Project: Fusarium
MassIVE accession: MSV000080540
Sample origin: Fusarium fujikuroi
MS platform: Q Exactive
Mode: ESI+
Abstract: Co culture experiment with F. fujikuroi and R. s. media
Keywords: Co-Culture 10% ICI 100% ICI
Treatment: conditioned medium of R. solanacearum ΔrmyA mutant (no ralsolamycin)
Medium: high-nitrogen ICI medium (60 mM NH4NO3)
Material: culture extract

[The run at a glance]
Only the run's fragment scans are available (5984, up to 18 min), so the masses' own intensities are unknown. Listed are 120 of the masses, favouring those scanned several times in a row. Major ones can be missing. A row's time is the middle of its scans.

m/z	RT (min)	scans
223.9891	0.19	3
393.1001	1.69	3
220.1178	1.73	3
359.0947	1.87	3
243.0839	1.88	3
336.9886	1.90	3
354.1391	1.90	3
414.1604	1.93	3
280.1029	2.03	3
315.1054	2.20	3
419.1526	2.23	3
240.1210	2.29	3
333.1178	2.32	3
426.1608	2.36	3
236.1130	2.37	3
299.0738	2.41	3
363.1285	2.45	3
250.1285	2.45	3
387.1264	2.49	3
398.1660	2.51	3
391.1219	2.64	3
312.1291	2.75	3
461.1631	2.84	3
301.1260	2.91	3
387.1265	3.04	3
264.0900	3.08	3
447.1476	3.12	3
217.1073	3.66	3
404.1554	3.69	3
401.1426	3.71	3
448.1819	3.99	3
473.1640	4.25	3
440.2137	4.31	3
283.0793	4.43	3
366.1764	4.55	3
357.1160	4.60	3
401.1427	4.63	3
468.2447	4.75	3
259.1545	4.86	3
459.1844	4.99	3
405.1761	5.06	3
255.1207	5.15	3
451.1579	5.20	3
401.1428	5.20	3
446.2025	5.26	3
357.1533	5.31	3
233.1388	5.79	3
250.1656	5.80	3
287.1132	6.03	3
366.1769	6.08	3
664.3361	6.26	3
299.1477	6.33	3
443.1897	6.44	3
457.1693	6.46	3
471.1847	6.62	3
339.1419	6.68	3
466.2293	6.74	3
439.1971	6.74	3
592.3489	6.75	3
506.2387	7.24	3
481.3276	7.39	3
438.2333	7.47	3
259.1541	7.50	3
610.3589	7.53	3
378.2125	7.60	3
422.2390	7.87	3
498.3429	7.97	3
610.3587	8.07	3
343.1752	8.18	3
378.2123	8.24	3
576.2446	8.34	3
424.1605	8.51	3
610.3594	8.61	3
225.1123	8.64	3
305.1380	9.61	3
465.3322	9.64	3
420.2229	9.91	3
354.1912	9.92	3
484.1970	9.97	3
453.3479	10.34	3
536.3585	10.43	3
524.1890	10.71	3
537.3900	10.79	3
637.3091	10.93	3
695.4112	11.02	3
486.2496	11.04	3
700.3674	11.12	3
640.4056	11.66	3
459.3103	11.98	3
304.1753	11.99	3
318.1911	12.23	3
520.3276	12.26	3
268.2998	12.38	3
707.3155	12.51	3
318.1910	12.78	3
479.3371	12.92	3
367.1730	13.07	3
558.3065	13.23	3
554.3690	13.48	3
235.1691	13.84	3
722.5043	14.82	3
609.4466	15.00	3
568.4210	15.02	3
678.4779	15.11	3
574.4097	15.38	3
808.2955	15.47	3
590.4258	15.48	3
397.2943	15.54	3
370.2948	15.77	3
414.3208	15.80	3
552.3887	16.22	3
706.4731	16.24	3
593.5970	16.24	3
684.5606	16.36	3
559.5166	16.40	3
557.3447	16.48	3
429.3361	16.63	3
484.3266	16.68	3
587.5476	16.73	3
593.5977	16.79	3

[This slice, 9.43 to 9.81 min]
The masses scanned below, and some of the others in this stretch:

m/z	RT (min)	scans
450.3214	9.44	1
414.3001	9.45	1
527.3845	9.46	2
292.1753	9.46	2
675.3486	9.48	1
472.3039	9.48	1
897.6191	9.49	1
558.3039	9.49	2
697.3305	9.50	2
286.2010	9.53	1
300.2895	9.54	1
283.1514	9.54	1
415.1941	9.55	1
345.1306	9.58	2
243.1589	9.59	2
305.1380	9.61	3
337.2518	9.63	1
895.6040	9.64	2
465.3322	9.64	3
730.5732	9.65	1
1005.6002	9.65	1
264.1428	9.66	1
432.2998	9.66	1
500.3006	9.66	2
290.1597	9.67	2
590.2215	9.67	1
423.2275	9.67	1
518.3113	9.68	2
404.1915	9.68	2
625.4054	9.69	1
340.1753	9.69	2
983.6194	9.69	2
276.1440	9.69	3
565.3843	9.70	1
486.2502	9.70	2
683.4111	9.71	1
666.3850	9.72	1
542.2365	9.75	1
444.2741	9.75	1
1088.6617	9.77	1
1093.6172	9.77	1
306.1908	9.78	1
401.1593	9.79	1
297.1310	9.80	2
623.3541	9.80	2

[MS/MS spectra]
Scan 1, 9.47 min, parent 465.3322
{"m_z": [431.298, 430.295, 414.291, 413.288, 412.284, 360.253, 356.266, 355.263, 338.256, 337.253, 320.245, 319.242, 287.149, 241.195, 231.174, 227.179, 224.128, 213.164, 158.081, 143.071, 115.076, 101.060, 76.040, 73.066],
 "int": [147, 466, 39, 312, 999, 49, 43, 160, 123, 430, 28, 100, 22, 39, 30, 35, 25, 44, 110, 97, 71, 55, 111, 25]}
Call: Likely formula C26H41NO5 ([M+NH4]+, ion C26H45N2O5+). Class: Steroids and steroid derivatives.
Annotated peaks:
  430.295: C26H40NO4+
  412.284: C26H38NO3+
  360.253: C22H34NO3+
  337.253: C24H33O+
  319.242: C24H31+
  213.164: C16H21+
  158.081: C7H12NO3+
  115.076: C6H11O2+
  101.060: C5H9O2+
  76.040: C2H6NO2+
Chance of each structure for C26H41NO5 [M+NH4]+:
  CC(CCC(=O)NCC(=O)O)C1CCC2C3CCC4CC(=O)CCC4(C)C3CC(O)C12C (in silico), p=12%
  not listed, p=88%

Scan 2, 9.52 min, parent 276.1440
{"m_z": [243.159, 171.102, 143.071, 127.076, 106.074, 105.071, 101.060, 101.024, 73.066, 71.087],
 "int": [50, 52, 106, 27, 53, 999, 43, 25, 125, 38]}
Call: Likely formula C12H18O6 ([M+NH4]+, ion C12H22NO6+).
Annotated peaks:
  171.102: C9H15O3+
  105.071: C8H9+
  101.060: C5H9O2+
  73.066: C4H9O+

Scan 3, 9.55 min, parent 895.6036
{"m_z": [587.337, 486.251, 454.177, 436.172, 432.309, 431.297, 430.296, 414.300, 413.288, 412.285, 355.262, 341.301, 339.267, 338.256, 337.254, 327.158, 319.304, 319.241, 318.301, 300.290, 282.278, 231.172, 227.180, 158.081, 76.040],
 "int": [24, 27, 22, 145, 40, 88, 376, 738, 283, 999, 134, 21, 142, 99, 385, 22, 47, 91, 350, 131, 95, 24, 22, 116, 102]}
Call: Comes out with scan 1, and the two masses fit one molecule, C26H41NO5, as [M+NH4]+ there and [2M+H]+ here. That would make the ion C52H83N2O10+.
Annotated peaks:
  436.172: C32H22NO+
  430.296: C26H40NO4+
  414.300: C26H40NO3+
  412.285: C26H38NO3+
  355.262: C19H35N2O4+
  339.267: C19H35N2O3+
  337.254: C24H33O+
  319.241: C19H31N2O2+
  318.301: C18H40NO3+
  300.290: C18H38NO2+
  282.278: C18H36NO+
  158.081: C7H12NO3+
  76.040: C2H6NO2+

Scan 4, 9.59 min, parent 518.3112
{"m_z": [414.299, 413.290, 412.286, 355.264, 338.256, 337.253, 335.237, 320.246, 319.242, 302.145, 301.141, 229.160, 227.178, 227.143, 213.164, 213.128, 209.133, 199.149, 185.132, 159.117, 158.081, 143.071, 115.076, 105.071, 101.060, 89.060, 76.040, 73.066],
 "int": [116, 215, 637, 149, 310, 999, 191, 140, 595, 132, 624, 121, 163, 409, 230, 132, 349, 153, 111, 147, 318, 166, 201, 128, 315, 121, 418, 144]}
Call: Low-mass fragments fit 159.117 C12H15+, 105.071 C8H9+, 101.060 C5H9O2+, 89.060 C4H9O2+, 76.040 C2H6NO2+, 73.066 C4H9O+.

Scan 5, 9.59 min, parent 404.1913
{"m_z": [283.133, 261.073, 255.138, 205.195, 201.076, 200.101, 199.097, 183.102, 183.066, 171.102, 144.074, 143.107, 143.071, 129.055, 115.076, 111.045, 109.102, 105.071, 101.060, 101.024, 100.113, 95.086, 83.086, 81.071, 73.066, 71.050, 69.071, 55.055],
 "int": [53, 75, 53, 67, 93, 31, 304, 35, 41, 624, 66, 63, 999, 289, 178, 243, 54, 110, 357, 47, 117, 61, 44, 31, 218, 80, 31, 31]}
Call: Formula candidates: C18H30NO9+, score 0.67. Assuming C18H30NO9+: assigned product ions: 255.138 C17H19O2+, 205.195 C15H25+, 201.076 C9H13O5+, 199.097 C10H15O4+, 183.066 C9H11O4+, 171.102 C9H15O3+, 143.107 C8H15O2+, 129.055 C6H9O3+, 115.076 C6H11O2+, 111.045 C6H7O2+, 109.102 C8H13+, 105.071 C8H9+, 101.060 C5H9O2+, 101.024 C4H5O3+, 95.086 C7H11+, 83.086 C6H11+, 73.066 C4H9O+, 71.050 C4H7O+.

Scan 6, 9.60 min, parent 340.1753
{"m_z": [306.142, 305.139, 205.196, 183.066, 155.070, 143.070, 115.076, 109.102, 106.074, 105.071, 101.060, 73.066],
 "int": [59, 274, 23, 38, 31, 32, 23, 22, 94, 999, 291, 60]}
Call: Likely formula C17H22O6 ([M+NH4]+, ion C17H26NO6+).
Annotated peaks:
  305.139: C17H21O5+
  105.071: C8H9+
  101.060: C5H9O2+
  73.066: C4H9O+

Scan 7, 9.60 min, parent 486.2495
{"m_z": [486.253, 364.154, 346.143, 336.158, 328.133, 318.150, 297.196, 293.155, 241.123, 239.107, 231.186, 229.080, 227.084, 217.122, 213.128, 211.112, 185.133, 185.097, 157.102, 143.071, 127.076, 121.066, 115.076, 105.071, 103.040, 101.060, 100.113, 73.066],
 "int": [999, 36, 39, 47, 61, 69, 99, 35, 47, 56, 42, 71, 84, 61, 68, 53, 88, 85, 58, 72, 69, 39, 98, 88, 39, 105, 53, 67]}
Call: Best ion formula, uncertain: C27H36NO7+. This ion alone may not settle the call.
Annotated peaks:
  486.253: precursor
  364.154: C19H24O7+•
  346.143: C19H22O6+•
  336.158: C18H24O6+•
  328.133: C19H20O5+•
  297.196: C16H27NO4+•
  293.155: C20H21O2+
  241.123: C16H17O2+
  239.107: C16H15O2+
  217.122: C14H17O2+
  213.128: C15H17O+
  211.112: C15H15O+
  185.133: C14H17+
  185.097: C13H13O+
  157.102: C12H13+
  127.076: C7H11O2+
  121.066: C8H9O+
  115.076: C6H11O2+
  105.071: C8H9+
  103.040: C4H7O3+
  101.060: C5H9O2+
  100.113: C6H14N+
  73.066: C4H9O+

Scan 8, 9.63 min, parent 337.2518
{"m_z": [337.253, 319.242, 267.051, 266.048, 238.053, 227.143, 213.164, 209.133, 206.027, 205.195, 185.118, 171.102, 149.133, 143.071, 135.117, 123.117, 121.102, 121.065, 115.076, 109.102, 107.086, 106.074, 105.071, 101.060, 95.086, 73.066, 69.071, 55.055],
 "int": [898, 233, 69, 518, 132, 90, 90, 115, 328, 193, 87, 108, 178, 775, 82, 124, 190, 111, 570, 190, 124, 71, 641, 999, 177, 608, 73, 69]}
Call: The ion is C24H33O+. This ion alone may not settle the call.

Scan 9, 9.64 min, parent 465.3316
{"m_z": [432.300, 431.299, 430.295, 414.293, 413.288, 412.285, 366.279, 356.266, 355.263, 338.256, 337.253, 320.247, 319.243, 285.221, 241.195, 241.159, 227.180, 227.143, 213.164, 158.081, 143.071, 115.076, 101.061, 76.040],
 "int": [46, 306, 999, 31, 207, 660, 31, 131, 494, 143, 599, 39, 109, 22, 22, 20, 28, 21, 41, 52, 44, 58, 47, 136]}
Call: Likely formula C26H41NO5 ([M+NH4]+, ion C26H45N2O5+). Class: Steroids and steroid derivatives.
Annotated peaks:
  430.295: C26H40NO4+
  412.285: C26H38NO3+
  355.263: C24H35O2+
  337.253: C24H33O+
  319.243: C24H31+
  213.164: C16H21+
  158.081: C7H12NO3+
  115.076: C6H11O2+
  101.061: C5H9O2+
  76.040: C2H6NO2+
Chance of each structure for C26H41NO5 [M+NH4]+:
  CC(CCC(=O)NCC(=O)O)C1CCC2C3CCC4CC(=O)CCC4(C)C3CC(O)C12C (in silico), p=12%
  not listed, p=88%

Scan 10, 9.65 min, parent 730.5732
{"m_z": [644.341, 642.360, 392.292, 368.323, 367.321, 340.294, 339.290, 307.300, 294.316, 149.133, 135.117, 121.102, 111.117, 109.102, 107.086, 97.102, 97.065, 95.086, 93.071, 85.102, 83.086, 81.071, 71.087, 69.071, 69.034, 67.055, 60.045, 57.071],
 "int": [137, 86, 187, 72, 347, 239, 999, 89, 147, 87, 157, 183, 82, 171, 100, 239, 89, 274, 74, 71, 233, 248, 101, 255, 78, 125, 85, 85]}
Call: The ion is C41H81NO7P+. Class: Glycerophospholipids.
Annotated peaks:
  392.292: C20H43NO4P+
  367.321: C23H43O3+
  339.290: C21H39O3+
  307.300: C21H39O+
  294.316: C20H40N+
  149.133: C11H17+
  135.117: C10H15+
  121.102: C9H13+
  111.117: C8H15+
  109.102: C8H13+
  107.086: C8H11+
  97.102: C7H13+
  97.065: C6H9O+
  95.086: C7H11+
  93.071: C7H9+
  85.102: C6H13+
  83.086: C6H11+
  81.071: C6H9+
  71.087: C5H11+
  69.071: C5H9+
  69.034: C4H5O+
  67.055: C5H7+
  60.045: C2H6NO+
  57.071: C4H9+

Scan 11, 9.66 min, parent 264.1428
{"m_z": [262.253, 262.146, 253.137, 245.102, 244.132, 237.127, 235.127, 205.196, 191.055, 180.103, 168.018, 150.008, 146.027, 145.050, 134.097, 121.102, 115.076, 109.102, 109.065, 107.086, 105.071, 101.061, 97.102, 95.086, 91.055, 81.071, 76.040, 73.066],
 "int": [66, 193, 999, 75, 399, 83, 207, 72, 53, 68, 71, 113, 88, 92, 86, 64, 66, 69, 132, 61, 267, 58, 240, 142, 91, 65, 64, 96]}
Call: Low-mass fragments fit 134.097 C9H12N+, 121.102 C9H13+, 109.102 C8H13+, 107.086 C8H11+, 105.071 C8H9+, 97.102 C7H13+, 95.086 C7H11+, 91.055 C7H7+, 81.071 C6H9+, 73.066 C4H9O+.

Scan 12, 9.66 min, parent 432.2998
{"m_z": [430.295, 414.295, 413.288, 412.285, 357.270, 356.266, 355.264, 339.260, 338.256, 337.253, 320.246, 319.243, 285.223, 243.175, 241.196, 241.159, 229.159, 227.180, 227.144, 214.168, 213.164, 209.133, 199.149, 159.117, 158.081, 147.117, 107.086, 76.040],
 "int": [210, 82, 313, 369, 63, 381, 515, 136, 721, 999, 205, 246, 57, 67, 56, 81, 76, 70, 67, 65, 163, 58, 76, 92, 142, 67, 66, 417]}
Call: Low-mass fragments fit 159.117 C12H15+, 147.117 C11H15+, 107.086 C8H11+, 76.040 C2H6NO2+.

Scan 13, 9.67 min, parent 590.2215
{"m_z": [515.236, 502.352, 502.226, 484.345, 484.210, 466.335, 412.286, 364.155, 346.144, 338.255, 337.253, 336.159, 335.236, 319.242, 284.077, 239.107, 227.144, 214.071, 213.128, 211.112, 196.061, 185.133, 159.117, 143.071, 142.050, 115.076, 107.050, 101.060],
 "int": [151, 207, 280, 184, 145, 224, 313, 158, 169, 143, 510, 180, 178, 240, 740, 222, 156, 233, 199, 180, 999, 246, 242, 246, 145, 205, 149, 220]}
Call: Best ion formula, uncertain: C29H36NO12+.
Annotated peaks:
  484.210: C27H32O8+•
  364.155: C22H22NO4+
  346.144: C22H20NO3+
  337.253: C24H33O+
  336.159: C21H22NO3+
  319.242: C24H31+
  284.077: C12H14NO7+
  239.107: C16H15O2+
  227.144: C16H19O+
  214.071: C9H12NO5+
  213.128: C15H17O+
  211.112: C15H15O+
  196.061: C9H10NO4+
  185.133: C14H17+
  159.117: C12H15+
  142.050: C6H8NO3+
  115.076: C6H11O2+
  107.050: C7H7O+
  101.060: C5H9O2+

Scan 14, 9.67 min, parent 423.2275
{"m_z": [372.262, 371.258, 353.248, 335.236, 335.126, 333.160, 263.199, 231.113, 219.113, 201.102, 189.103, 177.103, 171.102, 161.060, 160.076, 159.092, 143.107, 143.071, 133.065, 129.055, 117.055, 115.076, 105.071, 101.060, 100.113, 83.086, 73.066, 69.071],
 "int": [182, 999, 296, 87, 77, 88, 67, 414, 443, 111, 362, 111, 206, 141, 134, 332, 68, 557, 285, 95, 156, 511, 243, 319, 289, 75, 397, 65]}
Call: Likely formula C25H30N2O4 ([M+H]+, ion C25H31N2O4+).
Annotated peaks:
  333.160: C21H21N2O2+
  231.113: C13H15N2O2+
  219.113: C12H15N2O2+
  201.102: C12H13N2O+
  189.103: C11H13N2O+
  177.103: C10H13N2O+
  171.102: C9H15O3+
  161.060: C10H9O2+
  160.076: C10H10NO+
  159.092: C10H11N2+
  143.107: C8H15O2+
  133.065: C9H9O+
  129.055: C6H9O3+
  117.055: C5H9O3+
  115.076: C6H11O2+
  105.071: C8H9+
  101.060: C5H9O2+
  100.113: C6H14N+
  83.086: C6H11+
  73.066: C4H9O+
  69.071: C5H9+

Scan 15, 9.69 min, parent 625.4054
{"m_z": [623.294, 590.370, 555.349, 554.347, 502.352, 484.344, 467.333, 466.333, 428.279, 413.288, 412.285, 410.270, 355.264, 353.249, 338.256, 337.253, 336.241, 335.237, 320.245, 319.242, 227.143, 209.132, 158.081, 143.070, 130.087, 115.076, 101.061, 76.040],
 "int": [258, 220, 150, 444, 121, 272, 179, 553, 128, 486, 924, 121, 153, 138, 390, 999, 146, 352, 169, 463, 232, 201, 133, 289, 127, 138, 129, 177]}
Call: Likely formula C33H53NO9 ([M+NH4]+, ion C33H57N2O9+).
Annotated peaks:
  590.370: C33H52NO8+
  484.344: C30H46NO4+
  467.333: C22H47N2O8+
  466.333: C30H44NO3+
  428.279: C23H40O7+•
  413.288: C18H41N2O8+
  412.285: C23H40O6+•
  410.270: C23H38O6+•
  355.264: C24H35O2+
  337.253: C24H33O+
  335.237: C24H31O+
  319.242: C24H31+
  227.143: C16H19O+
  209.132: C16H17+
  158.081: C7H12NO3+
  130.087: C6H12NO2+
  115.076: C6H11O2+
  101.061: C5H9O2+
  76.040: C2H6NO2+

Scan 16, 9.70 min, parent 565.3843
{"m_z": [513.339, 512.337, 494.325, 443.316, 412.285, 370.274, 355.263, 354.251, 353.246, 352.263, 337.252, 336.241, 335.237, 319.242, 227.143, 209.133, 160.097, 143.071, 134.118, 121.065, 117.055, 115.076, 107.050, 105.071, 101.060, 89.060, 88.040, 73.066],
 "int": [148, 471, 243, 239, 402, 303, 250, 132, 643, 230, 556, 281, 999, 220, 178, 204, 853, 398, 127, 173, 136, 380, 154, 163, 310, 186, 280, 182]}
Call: Best ion formula, uncertain: C31H53N2O7+. This ion alone may not settle the call.
Annotated peaks:
  512.337: C31H46NO5+
  494.325: C28H46O7+•
  443.316: C28H43O4+
  412.285: C23H40O6+•
  370.274: C24H36NO2+
  355.263: C24H35O2+
  353.246: C19H33N2O4+
  352.263: C21H36O4+•
  227.143: C16H19O+
  209.133: C16H17+
  160.097: C7H14NO3+
  134.118: C6H16NO2+
  121.065: C8H9O+
  117.055: C5H9O3+
  115.076: C6H11O2+
  107.050: C7H7O+
  105.071: C8H9+
  101.060: C5H9O2+
  88.040: C3H6NO2+
  73.066: C4H9O+

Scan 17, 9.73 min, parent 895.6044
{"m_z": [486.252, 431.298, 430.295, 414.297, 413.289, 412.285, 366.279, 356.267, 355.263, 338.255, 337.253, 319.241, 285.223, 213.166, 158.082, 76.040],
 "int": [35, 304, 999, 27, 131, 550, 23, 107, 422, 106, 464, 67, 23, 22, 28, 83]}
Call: This mass peaks at the same time as that of scan 1, and together they fit one molecule, C26H41NO5, as [M+NH4]+ there and [2M+H]+ here. So this ion is probably C52H83N2O10+.
Annotated peaks:
  430.295: C26H40NO4+
  412.285: C26H38NO3+
  355.263: C24H35O2+
  337.253: C24H33O+
  319.241: C24H31+
  76.040: C2H6NO2+

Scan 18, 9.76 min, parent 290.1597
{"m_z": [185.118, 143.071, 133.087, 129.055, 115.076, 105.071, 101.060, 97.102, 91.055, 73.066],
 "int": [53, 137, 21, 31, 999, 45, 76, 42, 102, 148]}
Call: Likely formula C13H20O6 ([M+NH4]+, ion C13H24NO6+).
Annotated peaks:
  185.118: C10H17O3+
  115.076: C6H11O2+
  105.071: C8H9+
  101.060: C5H9O2+
  97.102: C7H13+
  91.055: C7H7+
  73.066: C4H9O+

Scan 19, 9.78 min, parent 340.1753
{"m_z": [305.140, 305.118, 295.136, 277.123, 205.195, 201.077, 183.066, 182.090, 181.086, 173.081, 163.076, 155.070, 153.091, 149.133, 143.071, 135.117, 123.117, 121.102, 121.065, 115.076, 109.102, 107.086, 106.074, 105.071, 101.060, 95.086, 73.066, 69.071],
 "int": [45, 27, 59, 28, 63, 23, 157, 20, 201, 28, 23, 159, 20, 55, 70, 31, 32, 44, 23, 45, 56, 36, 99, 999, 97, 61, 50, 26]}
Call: Likely formula C17H22O6 ([M+NH4]+, ion C17H26NO6+).
Annotated peaks:
  305.140: C17H21O5+
  205.195: C15H25+
  183.066: C9H11O4+
  181.086: C10H13O3+
  155.070: C8H11O3+
  149.133: C11H17+
  121.102: C9H13+
  115.076: C6H11O2+
  109.102: C8H13+
  105.071: C8H9+
  101.060: C5H9O2+
  95.086: C7H11+
  73.066: C4H9O+

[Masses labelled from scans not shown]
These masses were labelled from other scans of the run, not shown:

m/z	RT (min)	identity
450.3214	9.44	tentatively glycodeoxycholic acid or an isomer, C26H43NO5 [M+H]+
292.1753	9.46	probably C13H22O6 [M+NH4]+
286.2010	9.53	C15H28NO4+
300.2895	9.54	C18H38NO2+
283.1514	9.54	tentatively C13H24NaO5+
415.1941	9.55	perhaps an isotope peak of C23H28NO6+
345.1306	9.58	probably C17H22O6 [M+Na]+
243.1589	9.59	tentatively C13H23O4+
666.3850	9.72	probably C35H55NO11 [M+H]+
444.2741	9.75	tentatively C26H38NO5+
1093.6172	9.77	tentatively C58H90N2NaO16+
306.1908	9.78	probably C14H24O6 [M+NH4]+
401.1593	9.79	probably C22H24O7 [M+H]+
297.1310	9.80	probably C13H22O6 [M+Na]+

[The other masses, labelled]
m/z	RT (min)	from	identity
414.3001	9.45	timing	probably [M+H-2H2O]+ of the molecule that gives 450.3214 (tentatively glycodeoxycholic acid or an isomer)
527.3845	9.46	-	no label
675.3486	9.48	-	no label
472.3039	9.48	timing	probably [M+Na]+ of the molecule that gives 450.3214 (tentatively glycodeoxycholic acid or an isomer)
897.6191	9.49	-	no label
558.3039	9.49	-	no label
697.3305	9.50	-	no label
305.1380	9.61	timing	probably [M+H-H2O]+ of the molecule that gives 340.1753 (C17H22O6)
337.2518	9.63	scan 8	probably C24H33O+
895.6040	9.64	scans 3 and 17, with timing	probably [2M+H]+ of the molecule that gives 465.3322 (C26H41NO5)
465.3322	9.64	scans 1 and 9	probably C26H41NO5 [M+NH4]+
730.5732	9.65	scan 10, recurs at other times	C41H81NO7P+ (perhaps background, or a peak's tail)
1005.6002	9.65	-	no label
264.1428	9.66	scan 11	no label
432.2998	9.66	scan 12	no label
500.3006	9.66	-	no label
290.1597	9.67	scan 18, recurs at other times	probably C13H20O6 [M+NH4]+ (perhaps background, or a peak's tail)
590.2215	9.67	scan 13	tentatively C29H36NO12+
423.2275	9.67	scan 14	probably C25H30N2O4 [M+H]+
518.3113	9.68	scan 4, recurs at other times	no label (perhaps background, or a peak's tail)
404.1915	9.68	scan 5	no label
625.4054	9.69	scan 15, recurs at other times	probably C33H53NO9 [M+NH4]+ (perhaps background, or a peak's tail)
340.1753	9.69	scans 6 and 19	probably C17H22O6 [M+NH4]+
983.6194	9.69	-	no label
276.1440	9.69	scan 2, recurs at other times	probably C12H18O6 [M+NH4]+ (perhaps background, or a peak's tail)
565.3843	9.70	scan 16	tentatively C31H53N2O7+
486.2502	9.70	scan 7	tentatively C27H36NO7+
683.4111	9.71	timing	probably [M+NH4]+ of the molecule that gives 666.3850 (C35H55NO11)
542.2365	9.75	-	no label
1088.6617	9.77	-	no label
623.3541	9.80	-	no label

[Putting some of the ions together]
- At 9.44 min, 3 masses probably come from one molecule, tentatively glycodeoxycholic acid or an isomer (C26H43NO5): 450.3214 [M+H]+, 472.3039 [M+Na]+ and 414.3001 [M+H-2H2O]+.
- At 9.64 min, 2 masses probably come from one molecule, C26H41NO5: 465.3322 [M+NH4]+ and 895.6040 [2M+H]+.
- At 9.69 min, 2 masses probably come from one molecule, C17H22O6: 340.1753 [M+NH4]+ and 305.1380 [M+H-H2O]+.
- At 9.72 min, 2 masses probably come from one molecule, C35H55NO11: 666.3850 [M+H]+ and 683.4111 [M+NH4]+.